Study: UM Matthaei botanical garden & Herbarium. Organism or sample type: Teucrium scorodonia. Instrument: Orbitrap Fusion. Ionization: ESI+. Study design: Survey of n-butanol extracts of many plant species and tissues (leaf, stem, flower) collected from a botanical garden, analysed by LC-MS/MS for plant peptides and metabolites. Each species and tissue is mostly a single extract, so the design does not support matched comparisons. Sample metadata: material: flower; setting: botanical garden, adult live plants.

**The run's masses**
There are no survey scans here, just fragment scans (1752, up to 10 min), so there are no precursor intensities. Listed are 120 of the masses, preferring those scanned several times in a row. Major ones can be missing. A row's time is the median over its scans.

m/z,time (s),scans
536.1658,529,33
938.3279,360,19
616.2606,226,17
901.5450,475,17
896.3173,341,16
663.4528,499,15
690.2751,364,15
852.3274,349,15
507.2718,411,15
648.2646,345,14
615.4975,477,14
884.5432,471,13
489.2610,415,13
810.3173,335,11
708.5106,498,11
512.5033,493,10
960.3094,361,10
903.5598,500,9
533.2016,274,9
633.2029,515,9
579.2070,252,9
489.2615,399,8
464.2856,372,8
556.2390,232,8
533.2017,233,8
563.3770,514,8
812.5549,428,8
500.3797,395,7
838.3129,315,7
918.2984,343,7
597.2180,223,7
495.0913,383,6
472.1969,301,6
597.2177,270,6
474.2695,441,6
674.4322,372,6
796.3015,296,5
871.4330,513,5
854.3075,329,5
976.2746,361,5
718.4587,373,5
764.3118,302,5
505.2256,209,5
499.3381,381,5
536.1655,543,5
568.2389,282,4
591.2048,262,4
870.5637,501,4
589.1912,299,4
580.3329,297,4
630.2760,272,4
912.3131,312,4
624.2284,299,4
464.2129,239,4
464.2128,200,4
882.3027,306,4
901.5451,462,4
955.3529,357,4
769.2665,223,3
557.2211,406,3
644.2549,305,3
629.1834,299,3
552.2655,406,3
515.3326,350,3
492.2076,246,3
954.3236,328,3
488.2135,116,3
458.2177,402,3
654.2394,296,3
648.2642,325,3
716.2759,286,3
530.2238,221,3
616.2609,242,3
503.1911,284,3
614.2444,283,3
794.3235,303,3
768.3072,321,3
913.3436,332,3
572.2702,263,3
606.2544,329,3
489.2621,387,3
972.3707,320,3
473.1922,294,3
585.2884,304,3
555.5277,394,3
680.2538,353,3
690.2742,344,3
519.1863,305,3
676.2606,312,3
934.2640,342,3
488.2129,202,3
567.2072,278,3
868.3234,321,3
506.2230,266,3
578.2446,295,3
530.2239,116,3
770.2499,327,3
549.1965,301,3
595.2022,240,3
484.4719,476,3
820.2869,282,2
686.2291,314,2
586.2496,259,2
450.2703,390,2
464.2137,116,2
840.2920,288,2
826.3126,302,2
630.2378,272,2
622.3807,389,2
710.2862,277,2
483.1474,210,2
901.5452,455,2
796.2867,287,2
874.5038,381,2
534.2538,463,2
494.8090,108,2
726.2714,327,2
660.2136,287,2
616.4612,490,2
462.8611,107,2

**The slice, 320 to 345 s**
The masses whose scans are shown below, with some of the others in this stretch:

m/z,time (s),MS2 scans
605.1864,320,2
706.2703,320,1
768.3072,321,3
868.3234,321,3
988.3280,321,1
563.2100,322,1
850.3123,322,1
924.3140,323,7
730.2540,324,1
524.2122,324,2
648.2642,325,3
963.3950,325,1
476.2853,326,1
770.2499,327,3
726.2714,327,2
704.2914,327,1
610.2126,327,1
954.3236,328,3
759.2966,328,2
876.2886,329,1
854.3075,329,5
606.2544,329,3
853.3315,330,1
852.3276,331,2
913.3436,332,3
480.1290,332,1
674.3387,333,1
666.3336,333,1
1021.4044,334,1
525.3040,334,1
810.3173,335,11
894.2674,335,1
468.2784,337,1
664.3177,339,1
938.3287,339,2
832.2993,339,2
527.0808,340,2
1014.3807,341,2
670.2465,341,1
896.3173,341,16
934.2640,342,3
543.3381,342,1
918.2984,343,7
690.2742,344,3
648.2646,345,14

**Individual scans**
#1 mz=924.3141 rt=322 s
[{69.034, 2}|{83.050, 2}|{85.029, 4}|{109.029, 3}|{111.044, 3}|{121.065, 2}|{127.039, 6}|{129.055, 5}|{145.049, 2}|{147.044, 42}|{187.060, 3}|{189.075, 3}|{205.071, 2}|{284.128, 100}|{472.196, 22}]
Best ion formula, uncertain: C42H54NO22+. Confidence 0.74.
Assigned peaks: 472.196 C25H30NO8+ | 284.128 C17H18NO3+ | 147.044 C9H7O2+ | 129.055 C6H9O3+ | 127.039 C6H7O3+ | 85.029 C4H5O2+

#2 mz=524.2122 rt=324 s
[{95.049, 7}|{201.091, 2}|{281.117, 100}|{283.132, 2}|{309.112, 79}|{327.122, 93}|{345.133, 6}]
C25H34NO11+; most likely C25H30O11 as [M+NH4]+. No structure assigned. Confidence 0.97.
Assigned peaks: 345.133 C19H21O6+ (C6H13NO5 lost) | 327.122 C19H19O5+ (C6H15NO6 lost) | 281.117 C18H17O3+ | 95.049 C6H7O+

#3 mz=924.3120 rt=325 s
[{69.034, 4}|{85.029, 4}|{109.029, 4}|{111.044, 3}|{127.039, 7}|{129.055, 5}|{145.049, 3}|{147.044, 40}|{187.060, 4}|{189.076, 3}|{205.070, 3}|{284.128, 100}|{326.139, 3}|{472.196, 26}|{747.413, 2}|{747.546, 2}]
Best ion formula, uncertain: C42H54NO22+. Confidence 0.74.
Assigned peaks: 472.196 C25H30NO8+ | 284.128 C17H18NO3+ | 187.060 C8H11O5+ | 147.044 C9H7O2+ | 129.055 C6H9O3+ | 127.039 C6H7O3+ | 69.034 C4H5O+

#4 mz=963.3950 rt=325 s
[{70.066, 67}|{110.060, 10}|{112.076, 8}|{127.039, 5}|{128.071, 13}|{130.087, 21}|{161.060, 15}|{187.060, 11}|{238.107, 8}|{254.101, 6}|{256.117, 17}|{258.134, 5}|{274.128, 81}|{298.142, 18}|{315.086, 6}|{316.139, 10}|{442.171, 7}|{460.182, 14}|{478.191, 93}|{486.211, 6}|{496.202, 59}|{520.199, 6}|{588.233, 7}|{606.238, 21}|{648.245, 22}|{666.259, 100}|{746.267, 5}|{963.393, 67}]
By mass alone: 130.087 C6H12NO2+, 127.039 C6H7O3+, 112.076 C6H10NO+, 110.060 C6H8NO+, 70.066 C4H8N+. Commonly read as 70.066 (proline immonium), though other structures fit. No confident formula. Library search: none.

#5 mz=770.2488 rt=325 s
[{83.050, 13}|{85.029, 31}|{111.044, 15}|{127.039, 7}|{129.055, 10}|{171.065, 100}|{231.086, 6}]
C34H44NO19+; most likely C34H40O19 as [M+NH4]+. No structure assigned. Confidence 0.73.
Assigned peaks: 231.086 C10H15O6+ | 171.065 C8H11O4+ | 129.055 C6H9O3+ | 127.039 C6H7O3+ | 111.044 C6H7O2+ | 85.029 C4H5O2+ | 83.050 C5H7O+

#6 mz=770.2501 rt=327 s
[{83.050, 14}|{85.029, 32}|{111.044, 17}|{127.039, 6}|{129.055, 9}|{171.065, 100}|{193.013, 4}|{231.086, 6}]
C34H44NO19+; most likely C34H40O19 as [M+NH4]+. No structure assigned. Confidence 0.73.
Assigned peaks: 231.086 C10H15O6+ | 171.065 C8H11O4+ | 129.055 C6H9O3+ | 127.039 C6H7O3+ | 111.044 C6H7O2+ | 85.029 C4H5O2+ | 83.050 C5H7O+

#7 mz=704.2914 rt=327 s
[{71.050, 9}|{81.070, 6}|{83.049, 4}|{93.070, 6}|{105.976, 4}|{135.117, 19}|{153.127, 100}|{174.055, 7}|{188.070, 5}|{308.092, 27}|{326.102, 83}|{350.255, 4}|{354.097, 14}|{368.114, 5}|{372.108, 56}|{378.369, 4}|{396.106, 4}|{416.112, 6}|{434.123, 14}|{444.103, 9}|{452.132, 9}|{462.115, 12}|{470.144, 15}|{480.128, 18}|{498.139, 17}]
By mass alone: 135.117 C10H15+, 93.070 C7H9+, 81.070 C6H9+, 71.050 C4H7O+. Formula candidates: C35H46NO14+ 0.45. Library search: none.

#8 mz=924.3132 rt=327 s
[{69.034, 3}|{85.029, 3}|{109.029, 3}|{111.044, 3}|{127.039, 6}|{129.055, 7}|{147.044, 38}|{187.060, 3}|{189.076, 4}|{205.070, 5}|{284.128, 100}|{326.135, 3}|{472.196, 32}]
Best ion formula, uncertain: C42H54NO22+. Confidence 0.74.
Assigned peaks: 472.196 C25H30NO8+ | 284.128 C17H18NO3+ | 205.070 C8H13O6+ | 147.044 C9H7O2+ | 129.055 C6H9O3+ | 127.039 C6H7O3+

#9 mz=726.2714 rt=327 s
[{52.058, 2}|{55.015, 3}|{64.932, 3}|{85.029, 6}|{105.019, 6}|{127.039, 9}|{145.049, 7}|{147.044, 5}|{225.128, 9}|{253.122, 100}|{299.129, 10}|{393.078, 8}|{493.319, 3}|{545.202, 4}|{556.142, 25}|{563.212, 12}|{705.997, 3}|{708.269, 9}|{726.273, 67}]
By mass alone: 127.039 C6H7O3+, 105.019 C3H5O4+, 85.029 C4H5O2+. Formula candidates: C30H49NO17P+ 0.14. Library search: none.

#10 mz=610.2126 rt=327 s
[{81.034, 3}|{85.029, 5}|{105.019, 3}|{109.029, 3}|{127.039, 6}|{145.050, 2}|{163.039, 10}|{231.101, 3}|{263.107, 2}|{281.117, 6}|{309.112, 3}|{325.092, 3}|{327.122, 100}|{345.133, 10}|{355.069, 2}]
C28H36NO14+; most likely C28H32O14 as [M+NH4]+. No structure assigned. Confidence 0.99.
Assigned peaks: 345.133 C19H21O6+ | 327.122 C19H19O5+ | 281.117 C18H17O3+ | 163.039 C9H7O3+ | 127.039 C6H7O3+ | 85.029 C4H5O2+

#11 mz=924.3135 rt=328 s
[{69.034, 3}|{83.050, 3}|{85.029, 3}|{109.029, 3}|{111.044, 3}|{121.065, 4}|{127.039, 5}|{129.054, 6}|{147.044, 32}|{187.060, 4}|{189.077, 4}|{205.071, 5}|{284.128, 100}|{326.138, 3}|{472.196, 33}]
Best ion formula, uncertain: C42H54NO22+. Confidence 0.74.
Assigned peaks: 472.196 C25H30NO8+ | 284.128 C17H18NO3+ | 205.071 C8H13O6+ | 189.077 C8H13O5+ | 187.060 C8H11O5+ | 147.044 C9H7O2+ | 129.054 C6H9O3+ | 127.039 C6H7O3+

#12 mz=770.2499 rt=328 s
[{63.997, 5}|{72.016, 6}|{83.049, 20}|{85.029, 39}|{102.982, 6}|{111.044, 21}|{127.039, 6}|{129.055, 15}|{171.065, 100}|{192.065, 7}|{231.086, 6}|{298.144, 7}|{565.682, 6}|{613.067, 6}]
C34H44NO19+; most likely C34H40O19 as [M+NH4]+. No structure assigned. Confidence 0.72.
Assigned peaks: 613.067 C24H21O19+ (C10H23N lost) | 298.144 C18H20NO3+ | 231.086 C10H15O6+ | 192.065 C10H10NO3+ | 171.065 C8H11O4+ | 129.055 C6H9O3+ | 127.039 C6H7O3+ | 111.044 C6H7O2+ | 85.029 C4H5O2+ | 83.049 C5H7O+

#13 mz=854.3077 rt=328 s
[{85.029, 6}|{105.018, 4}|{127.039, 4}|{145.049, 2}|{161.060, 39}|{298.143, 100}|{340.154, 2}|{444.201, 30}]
Ion formula C39H52NO20+; adduct and structure open. Confidence 0.98.
Assigned peaks: 444.201 C24H30NO7+ | 298.143 C18H20NO3+ | 161.060 C10H9O2+ | 127.039 C6H7O3+ | 85.029 C4H5O2+

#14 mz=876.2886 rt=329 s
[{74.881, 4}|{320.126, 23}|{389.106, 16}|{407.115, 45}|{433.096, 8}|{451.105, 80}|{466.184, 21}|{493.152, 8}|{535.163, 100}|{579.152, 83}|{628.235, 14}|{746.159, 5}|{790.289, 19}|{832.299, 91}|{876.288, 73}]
C39H51NNaO20+; most likely C39H51NO20 as [M+Na]+. No structure assigned. Confidence 0.91. Likely class: Organooxygen compounds. Another ion of the same compound would help confirm this.
Assigned peaks: 876.288 C39H51NNaO20+ precursor | 832.299 C38H51NNaO18+ (CO2 lost) | 790.289 C36H49NNaO17+ (C3H2O3 lost) | 579.152 C21H32NaO17+ | 451.105 C15H24NaO14+ | 433.096 C15H22NaO13+ | 407.115 C14H24NaO12+ | 389.106 C14H22NaO11+ | 320.126 C18H19NNaO3+

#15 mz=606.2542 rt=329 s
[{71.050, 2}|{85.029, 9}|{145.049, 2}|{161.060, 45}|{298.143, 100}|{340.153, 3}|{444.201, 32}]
C30H40NO12+; most likely C30H39NO12 as [M+H]+. No structure assigned. Confidence 0.99.
Assigned peaks: 444.201 C24H30NO7+ (C6H10O5 lost) | 298.143 C18H20NO3+ | 161.060 C10H9O2+ | 85.029 C4H5O2+
Structure candidates for C30H39NO12 [M+H]+, most likely first: 0.06 COc1ccc(C=CC(=O)NCCc2ccc(OC3OC(C)C(O)C(O)C3OC3OC(CO)C(O)C(O)C3O)cc2)cc1 (in silico) | 0.04 COc1ccc(C=CC(=O)NCCc2ccc(OC3OC(C)C(OC4OC(CO)C(O)C(O)C4O)C(O)C3O)cc2)cc1 (in silico) | 0.03 COc1ccc(C=CC(=O)NCCc2ccc(OC3OC(C)C(O)C(OC4OC(CO)C(O)C(O)C4O)C3O)cc2)cc1 (in silico) | 0.87 other

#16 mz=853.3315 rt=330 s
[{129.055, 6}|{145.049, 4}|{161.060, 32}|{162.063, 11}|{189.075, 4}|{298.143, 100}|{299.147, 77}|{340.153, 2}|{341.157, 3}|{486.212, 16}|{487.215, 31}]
C40H54NO19+; most likely C40H53NO19 as [M+H]+. No structure assigned. Confidence 0.88. Likely class: Organooxygen compounds. The selected precursor is its M+1 isotope peak.

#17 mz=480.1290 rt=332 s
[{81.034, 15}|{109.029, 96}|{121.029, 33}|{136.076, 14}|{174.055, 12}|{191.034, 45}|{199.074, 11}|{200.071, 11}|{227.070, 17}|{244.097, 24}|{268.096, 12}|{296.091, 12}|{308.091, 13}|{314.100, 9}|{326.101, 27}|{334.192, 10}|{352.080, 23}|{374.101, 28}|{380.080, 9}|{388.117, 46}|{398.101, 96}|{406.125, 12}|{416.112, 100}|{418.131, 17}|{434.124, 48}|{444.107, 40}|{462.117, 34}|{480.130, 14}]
C25H22NO9+; most likely C25H21NO9 as [M+H]+. No structure assigned. Confidence 0.93.
Assigned peaks: 480.130 C25H22NO9+ precursor | 462.117 C25H20NO8+ (H2O lost) | 444.107 C25H18NO7+ (2 H2O lost) | 434.124 C24H20NO7+ (CH2O2 lost) | 416.112 C24H18NO6+ (CH2O2 + H2O lost) | 398.101 C24H16NO5+ | 388.117 C23H18NO5+ (C2H4O4 lost) | 374.101 C22H16NO5+ (C3H6O4 lost) | 352.080 C19H14NO6+ (C6H8O3 lost) | 326.101 C18H16NO5+ (C7H6O4 lost) | 308.091 C18H14NO4+ (C7H8O5 lost) | 296.091 C17H14NO4+ (C8H8O5 lost) | 268.096 C16H14NO3+ | 244.097 C14H14NO3+ | 227.070 C14H11O3+ | 200.071 C12H10NO2+ | 191.034 C10H7O4+ | 174.055 C10H8NO2+ | 136.076 C8H10NO+ | 121.029 C7H5O2+ | 109.029 C6H5O2+ | 81.034 C5H5O+

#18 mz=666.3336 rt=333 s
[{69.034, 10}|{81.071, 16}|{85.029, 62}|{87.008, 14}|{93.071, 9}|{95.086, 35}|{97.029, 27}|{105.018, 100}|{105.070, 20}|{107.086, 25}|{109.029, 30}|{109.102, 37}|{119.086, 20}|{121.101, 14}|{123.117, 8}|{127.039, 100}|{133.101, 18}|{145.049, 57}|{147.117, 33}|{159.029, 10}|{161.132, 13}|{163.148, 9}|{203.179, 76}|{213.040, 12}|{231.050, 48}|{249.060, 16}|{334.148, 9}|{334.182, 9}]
C30H52NO15+; most likely C30H48O15 as [M+NH4]+. No structure assigned. Confidence 0.96.
Assigned peaks: 334.182 C22H24NO2+ | 249.060 C9H13O8+ | 231.050 C9H11O7+ | 213.040 C9H9O6+ | 203.179 C15H23+ | 163.148 C12H19+ | 161.132 C12H17+ | 159.029 C6H7O5+ | 147.117 C11H15+ | 145.049 C6H9O4+ | 133.101 C10H13+ | 127.039 C6H7O3+ | 123.117 C9H15+ | 121.101 C9H13+ | 119.086 C9H11+ | 109.102 C8H13+ | 109.029 C6H5O2+ | 107.086 C8H11+ | 105.070 C8H9+ | 105.018 C3H5O4+ | 97.029 C5H5O2+ | 95.086 C7H11+ | 93.071 C7H9+ | 87.008 C3H3O3+ | 85.029 C4H5O2+ | 81.071 C6H9+ | 69.034 C4H5O+

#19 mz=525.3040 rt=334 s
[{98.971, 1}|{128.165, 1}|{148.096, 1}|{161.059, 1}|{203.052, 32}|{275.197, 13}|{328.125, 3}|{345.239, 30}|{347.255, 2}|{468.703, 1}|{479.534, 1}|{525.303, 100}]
C26H46NaO9+; most likely C26H46O9 as [M+Na]+. No structure assigned. Confidence 0.98. Likely class: Prenol lipids.
Assigned peaks: 525.303 C26H46NaO9+ precursor | 347.255 C20H36NaO3+ (C6H10O6 lost) | 345.239 C20H34NaO3+ (C6H12O6 lost) | 275.197 C16H28NaO2+ | 203.052 C6H12NaO6+ | 161.059 C10H9O2+

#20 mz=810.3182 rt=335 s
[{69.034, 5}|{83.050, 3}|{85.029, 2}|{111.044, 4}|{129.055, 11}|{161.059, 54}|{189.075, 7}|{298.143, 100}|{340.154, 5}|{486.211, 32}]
C38H52NO18+; most likely C38H51NO18 as [M+H]+. No structure assigned. Confidence 0.99. Likely class: Organooxygen compounds.
Assigned peaks: 486.211 C26H32NO8+ | 340.154 C20H22NO4+ | 298.143 C18H20NO3+ | 189.075 C8H13O5+ | 161.059 C10H9O2+ | 129.055 C6H9O3+ | 69.034 C4H5O+

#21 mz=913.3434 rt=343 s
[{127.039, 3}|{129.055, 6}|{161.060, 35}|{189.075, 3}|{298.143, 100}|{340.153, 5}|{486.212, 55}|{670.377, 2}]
C41H57N2O21+; most likely C41H53NO21 as [M+NH4]+. No structure assigned. Another ion of the same compound would help confirm this. Confidence 0.74.
Assigned peaks: 486.212 C26H32NO8+ | 340.153 C20H22NO4+ | 298.143 C18H20NO3+ | 161.060 C10H9O2+ | 129.055 C6H9O3+

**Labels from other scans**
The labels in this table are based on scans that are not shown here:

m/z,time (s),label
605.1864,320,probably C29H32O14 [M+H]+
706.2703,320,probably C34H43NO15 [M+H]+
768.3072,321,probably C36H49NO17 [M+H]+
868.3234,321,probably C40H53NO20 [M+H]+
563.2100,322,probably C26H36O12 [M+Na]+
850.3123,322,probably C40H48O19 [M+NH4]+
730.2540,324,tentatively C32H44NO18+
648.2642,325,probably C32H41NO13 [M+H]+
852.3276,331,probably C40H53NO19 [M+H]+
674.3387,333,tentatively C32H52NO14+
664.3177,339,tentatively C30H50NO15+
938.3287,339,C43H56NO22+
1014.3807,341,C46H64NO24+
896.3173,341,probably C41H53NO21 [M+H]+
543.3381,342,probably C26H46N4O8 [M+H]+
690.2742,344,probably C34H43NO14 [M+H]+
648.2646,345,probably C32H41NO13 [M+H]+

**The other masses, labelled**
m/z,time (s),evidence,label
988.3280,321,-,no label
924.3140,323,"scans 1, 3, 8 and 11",tentatively C42H54NO22+
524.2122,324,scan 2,probably C25H30O11 [M+NH4]+
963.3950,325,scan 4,no label
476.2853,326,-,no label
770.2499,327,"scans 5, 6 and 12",probably C34H40O19 [M+NH4]+
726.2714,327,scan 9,no label
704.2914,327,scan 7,no label
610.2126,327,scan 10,probably C28H32O14 [M+NH4]+
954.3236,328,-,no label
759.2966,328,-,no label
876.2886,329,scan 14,probably C39H51NO20 [M+Na]+
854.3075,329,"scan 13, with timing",probably [M+H]+ of the molecule that gives 876.2886 (C39H51NO20)
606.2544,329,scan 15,probably C30H39NO12 [M+H]+
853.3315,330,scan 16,perhaps an isotope peak of C40H54NO19+
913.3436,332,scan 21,probably C41H53NO21 [M+NH4]+
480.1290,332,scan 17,probably C25H21NO9 [M+H]+
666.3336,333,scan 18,probably C30H48O15 [M+NH4]+
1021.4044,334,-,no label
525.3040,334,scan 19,probably C26H46O9 [M+Na]+
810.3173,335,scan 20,probably C38H51NO18 [M+H]+
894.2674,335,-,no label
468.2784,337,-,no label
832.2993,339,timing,probably [M+Na]+ of the molecule that gives 810.3173 (C38H51NO18)
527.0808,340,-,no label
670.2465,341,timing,probably [M+Na]+ of the molecule that gives 648.2646 (C32H41NO13)
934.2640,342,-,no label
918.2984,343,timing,probably [M+Na]+ of the molecule that gives 896.3173 (C41H53NO21)

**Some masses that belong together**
- At 329 s, 2 masses probably come from one molecule, C39H51NO20: 876.2886 [M+Na]+ and 854.3075 [M+H]+.
- At 335 s, 2 masses probably come from one molecule, C38H51NO18: 810.3173 [M+H]+ and 832.2993 [M+Na]+.
- At 341 s, 2 masses probably come from one molecule, C41H53NO21: 896.3173 [M+H]+ and 918.2984 [M+Na]+.
- At 345 s, 2 masses probably come from one molecule, C32H41NO13: 648.2646 [M+H]+ and 670.2465 [M+Na]+.